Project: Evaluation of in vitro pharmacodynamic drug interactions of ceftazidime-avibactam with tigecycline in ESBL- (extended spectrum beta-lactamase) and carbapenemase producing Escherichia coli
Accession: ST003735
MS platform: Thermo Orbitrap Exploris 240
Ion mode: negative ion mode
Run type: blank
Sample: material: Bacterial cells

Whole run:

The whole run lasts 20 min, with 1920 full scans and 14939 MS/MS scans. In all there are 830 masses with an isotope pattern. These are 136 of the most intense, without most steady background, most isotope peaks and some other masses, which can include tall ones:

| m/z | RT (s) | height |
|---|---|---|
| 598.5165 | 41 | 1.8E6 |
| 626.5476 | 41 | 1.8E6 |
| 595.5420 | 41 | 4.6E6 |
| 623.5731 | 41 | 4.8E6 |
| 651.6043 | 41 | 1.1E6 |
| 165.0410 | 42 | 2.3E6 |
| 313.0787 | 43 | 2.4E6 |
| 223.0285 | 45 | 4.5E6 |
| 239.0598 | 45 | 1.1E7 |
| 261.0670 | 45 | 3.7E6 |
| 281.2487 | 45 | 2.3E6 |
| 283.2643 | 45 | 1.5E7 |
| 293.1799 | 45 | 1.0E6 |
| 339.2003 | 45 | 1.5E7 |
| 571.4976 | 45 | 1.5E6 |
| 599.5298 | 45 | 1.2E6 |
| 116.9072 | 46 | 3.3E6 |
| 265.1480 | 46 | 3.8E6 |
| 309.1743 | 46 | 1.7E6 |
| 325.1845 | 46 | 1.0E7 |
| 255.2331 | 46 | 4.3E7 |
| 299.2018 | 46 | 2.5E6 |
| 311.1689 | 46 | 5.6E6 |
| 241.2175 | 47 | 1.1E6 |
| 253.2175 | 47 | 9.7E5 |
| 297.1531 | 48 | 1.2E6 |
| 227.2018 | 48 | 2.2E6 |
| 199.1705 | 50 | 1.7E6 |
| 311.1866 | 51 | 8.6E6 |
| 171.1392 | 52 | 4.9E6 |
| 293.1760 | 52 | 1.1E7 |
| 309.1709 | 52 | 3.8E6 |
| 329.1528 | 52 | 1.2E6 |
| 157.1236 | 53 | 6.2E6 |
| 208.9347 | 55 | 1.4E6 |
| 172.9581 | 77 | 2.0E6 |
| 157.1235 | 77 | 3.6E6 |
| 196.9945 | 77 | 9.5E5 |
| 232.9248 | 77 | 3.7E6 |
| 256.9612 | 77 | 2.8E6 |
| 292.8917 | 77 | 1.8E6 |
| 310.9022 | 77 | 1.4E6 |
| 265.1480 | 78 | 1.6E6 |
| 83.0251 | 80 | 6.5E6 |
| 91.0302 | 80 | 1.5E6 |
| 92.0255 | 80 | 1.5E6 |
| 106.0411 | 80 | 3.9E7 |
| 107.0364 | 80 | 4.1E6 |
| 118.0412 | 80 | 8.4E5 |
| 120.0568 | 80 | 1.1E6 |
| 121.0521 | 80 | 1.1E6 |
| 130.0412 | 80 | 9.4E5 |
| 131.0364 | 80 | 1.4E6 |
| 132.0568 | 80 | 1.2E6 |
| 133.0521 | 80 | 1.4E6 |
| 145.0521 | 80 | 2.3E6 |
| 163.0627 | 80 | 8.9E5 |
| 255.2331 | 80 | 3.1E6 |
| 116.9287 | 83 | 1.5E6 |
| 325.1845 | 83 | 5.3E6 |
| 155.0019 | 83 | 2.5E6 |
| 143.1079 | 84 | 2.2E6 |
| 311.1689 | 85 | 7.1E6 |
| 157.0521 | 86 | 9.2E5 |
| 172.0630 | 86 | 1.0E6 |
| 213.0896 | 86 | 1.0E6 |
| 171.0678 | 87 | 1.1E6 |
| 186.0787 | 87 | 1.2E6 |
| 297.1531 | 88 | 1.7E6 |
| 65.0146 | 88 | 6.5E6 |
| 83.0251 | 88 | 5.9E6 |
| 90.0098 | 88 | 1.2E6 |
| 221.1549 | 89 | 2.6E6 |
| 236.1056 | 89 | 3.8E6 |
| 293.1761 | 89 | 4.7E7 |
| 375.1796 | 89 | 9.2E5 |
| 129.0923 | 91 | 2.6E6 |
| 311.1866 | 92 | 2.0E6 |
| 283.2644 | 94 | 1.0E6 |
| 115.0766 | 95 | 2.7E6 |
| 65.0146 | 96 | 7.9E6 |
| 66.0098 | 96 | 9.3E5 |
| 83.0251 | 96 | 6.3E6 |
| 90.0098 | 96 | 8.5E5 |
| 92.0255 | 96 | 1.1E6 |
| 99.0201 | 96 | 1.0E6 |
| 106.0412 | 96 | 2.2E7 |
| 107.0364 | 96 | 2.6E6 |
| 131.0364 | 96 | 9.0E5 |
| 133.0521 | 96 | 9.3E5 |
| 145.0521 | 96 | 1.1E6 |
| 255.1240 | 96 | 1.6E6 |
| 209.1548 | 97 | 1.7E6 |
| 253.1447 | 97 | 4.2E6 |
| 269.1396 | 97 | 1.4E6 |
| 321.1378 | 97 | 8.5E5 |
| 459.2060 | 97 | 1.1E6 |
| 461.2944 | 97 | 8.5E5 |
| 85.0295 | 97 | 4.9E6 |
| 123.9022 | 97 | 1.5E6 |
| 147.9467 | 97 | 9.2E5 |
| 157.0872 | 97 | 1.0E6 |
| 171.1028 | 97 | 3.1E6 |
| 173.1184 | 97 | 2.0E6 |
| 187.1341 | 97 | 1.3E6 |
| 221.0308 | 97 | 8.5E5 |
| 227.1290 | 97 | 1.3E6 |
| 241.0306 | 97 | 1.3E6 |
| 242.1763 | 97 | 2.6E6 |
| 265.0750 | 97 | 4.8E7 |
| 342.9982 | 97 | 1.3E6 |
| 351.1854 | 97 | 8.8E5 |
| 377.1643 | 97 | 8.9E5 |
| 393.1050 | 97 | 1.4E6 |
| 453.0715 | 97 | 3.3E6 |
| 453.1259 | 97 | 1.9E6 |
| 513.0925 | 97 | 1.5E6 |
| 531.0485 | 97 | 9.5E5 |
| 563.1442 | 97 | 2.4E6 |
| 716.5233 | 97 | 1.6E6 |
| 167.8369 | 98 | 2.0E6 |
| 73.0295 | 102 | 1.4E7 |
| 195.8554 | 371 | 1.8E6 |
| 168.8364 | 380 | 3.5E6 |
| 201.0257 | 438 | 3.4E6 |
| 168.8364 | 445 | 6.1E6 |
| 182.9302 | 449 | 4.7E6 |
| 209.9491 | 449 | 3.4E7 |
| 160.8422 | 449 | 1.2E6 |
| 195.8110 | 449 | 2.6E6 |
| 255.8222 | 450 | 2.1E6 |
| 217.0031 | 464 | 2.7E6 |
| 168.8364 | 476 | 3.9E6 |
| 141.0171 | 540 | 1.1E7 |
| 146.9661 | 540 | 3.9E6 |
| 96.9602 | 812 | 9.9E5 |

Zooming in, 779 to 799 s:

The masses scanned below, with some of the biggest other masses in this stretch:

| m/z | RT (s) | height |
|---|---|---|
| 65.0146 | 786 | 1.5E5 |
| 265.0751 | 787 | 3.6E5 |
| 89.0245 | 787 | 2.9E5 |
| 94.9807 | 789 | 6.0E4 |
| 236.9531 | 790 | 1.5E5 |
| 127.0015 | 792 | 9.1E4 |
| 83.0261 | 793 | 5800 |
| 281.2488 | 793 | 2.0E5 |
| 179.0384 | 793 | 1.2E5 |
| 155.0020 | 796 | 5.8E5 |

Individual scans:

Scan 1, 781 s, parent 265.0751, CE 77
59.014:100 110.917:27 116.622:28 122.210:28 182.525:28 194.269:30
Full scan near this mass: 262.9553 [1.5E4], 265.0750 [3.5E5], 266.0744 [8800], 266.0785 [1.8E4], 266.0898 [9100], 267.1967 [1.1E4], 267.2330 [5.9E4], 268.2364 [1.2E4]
Best ion formula, uncertain: C10H17O6S-. A better scan would help confirm this. Some main peaks are unassigned, so the spectrum may be mixed.

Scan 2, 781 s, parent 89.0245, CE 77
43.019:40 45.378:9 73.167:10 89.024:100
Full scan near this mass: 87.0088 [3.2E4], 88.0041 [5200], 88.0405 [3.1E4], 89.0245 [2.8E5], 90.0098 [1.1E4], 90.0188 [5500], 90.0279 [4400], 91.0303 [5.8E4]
Composition C3H5O3-; not identified further. A better scan would help confirm this.
Peak assignments:
- 89.024: C3H5O3- (precursor)
- 43.019: C2H3O- loss of CH2O2

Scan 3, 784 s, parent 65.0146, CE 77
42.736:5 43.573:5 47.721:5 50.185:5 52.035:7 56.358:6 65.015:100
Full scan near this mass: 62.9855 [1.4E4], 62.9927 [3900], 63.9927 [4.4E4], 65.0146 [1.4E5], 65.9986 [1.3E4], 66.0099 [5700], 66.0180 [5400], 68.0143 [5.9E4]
Best ion formula, uncertain: C3HN2-. A better scan would help confirm this.

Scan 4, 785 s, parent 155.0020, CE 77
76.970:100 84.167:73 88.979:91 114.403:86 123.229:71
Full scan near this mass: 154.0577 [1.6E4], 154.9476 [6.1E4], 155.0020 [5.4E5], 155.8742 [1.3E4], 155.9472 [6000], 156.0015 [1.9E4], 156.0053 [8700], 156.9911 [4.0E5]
Composition C3H7O5S-; not identified further. A better scan would help confirm this.

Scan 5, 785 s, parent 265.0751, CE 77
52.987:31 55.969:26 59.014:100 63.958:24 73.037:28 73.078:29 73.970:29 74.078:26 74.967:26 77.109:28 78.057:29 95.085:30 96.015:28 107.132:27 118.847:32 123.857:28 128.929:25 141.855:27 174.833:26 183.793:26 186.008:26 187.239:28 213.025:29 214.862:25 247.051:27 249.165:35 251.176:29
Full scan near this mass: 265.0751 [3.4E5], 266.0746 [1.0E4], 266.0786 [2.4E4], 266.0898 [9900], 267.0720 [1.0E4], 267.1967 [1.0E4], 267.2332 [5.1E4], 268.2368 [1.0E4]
Best ion formula, uncertain: C10H17O6S-. A better scan would help confirm this. Some main peaks are unassigned, so the spectrum may be mixed.

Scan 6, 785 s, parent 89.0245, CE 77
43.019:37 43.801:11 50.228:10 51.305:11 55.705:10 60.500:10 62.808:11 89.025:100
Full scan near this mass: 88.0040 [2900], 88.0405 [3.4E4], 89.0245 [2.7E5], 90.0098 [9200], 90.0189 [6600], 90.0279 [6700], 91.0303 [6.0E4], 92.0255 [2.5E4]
Composition C3H5O3-; not identified further. A better scan would help confirm this.

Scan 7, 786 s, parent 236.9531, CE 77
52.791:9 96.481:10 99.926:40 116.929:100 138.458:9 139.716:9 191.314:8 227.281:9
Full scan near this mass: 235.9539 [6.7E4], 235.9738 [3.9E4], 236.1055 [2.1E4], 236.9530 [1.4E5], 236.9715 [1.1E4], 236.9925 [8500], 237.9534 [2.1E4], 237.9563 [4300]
Reads as inorganic or metal-containing ion. A better scan would help confirm this.

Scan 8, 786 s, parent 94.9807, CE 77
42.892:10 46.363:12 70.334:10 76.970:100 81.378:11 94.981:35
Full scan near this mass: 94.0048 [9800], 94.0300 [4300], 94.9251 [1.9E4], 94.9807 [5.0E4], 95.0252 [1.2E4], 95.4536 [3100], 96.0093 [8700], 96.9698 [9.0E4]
Likely Methanesulfonic acid, CS(=O)(=O)O (CH4O3S, [M-H]-). A better scan would help confirm this.
Peak assignments:
- 94.981: CH3O3S- (precursor)
- 76.970: CHO2S- loss of H2O
Possible structures for CH4O3S [M-H]- (probability):
- Methanesulfonic acid, CS(=O)(=O)O (0.74)
- O=[SH](O)=CO (0.03)
- not listed (0.23)

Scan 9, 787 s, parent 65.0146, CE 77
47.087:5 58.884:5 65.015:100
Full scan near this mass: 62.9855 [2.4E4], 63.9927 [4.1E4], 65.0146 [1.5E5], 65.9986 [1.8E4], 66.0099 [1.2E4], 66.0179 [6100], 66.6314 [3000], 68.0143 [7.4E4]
Best ion formula, uncertain: C3HN2-. A better scan would help confirm this.

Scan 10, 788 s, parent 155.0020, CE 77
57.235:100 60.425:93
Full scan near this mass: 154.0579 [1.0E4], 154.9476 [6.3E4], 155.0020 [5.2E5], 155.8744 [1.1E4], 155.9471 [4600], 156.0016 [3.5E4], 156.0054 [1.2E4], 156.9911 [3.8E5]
Best ion formula, uncertain: C3H7O5S-. A better scan would help confirm this.

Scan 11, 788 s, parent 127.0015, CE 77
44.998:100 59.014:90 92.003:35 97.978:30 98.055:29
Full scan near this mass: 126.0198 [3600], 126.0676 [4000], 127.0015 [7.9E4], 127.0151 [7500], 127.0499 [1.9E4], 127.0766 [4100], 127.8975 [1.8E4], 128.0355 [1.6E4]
Likely salt cluster ion: C3H4O4Na-. A better scan would help confirm this.

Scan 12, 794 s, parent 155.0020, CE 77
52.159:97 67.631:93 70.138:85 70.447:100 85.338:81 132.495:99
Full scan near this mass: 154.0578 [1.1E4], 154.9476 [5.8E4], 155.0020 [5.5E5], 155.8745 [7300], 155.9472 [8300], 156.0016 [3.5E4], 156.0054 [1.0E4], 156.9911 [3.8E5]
Best ion formula, uncertain: C3H7O5S-. A better scan would help confirm this. Some main peaks are unassigned, so the spectrum may be mixed.

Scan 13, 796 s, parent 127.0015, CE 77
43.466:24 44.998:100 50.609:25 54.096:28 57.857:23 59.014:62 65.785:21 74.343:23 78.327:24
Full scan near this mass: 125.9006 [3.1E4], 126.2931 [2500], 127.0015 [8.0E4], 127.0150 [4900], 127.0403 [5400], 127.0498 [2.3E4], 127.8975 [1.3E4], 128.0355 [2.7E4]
Likely salt cluster ion: C3H4O4Na-.

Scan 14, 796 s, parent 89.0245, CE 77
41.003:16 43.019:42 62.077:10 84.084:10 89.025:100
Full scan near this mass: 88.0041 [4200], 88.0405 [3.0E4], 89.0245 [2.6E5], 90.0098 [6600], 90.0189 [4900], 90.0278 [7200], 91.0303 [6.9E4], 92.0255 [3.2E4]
Best ion formula, uncertain: C3H5O3-.
Peak assignments:
- 89.025: C3H5O3- (precursor)
- 43.019: C2H3O- loss of CH2O2
- 41.003: C2HO- loss of CH4O2

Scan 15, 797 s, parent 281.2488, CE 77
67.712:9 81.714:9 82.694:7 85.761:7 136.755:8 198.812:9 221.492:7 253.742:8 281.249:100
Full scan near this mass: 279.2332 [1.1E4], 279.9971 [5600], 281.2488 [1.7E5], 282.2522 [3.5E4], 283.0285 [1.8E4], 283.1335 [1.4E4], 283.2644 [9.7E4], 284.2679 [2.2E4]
Composition C18H33O2-; not identified further. A better scan would help confirm this.

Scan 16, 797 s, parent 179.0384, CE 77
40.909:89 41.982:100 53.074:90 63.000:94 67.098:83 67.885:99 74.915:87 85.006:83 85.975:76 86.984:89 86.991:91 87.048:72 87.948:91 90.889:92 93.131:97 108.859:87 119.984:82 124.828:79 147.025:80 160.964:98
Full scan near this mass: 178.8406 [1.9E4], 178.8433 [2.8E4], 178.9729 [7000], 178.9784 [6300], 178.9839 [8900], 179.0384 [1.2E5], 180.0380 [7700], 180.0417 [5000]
Reads as inorganic or metal-containing ion.

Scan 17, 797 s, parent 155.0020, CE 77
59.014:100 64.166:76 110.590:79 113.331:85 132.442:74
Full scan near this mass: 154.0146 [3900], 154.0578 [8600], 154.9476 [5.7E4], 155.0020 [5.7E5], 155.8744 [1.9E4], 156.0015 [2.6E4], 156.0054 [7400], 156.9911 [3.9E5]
Best ion formula, uncertain: C3H7O5S-. A better scan would help confirm this.

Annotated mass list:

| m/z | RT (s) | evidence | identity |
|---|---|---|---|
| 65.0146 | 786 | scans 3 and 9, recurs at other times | tentatively C3HN2- (perhaps background, or a peak's tail) |
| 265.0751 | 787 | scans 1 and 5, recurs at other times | tentatively C10H17O6S- (the spectrum may be mixed) (perhaps background, or a peak's tail) |
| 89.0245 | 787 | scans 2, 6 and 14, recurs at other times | probably C3H5O3- (perhaps background, or a peak's tail) |
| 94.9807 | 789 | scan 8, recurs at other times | likely Methanesulfonic acid, CH4O3S [M-H]-, usually a lab contaminant (perhaps background, or a peak's tail) |
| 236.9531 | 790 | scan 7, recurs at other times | probably an inorganic or metal-containing ion (perhaps background, or a peak's tail) |
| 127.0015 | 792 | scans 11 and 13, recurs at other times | probably a salt cluster ion (perhaps background, or a peak's tail) |
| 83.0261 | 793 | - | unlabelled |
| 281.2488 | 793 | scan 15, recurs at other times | probably C18H33O2- (perhaps background, or a peak's tail) |
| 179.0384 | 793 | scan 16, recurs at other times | probably an inorganic or metal-containing ion (perhaps background, or a peak's tail) |
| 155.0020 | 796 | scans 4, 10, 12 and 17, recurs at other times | probably C3H7O5S- (perhaps background, or a peak's tail) |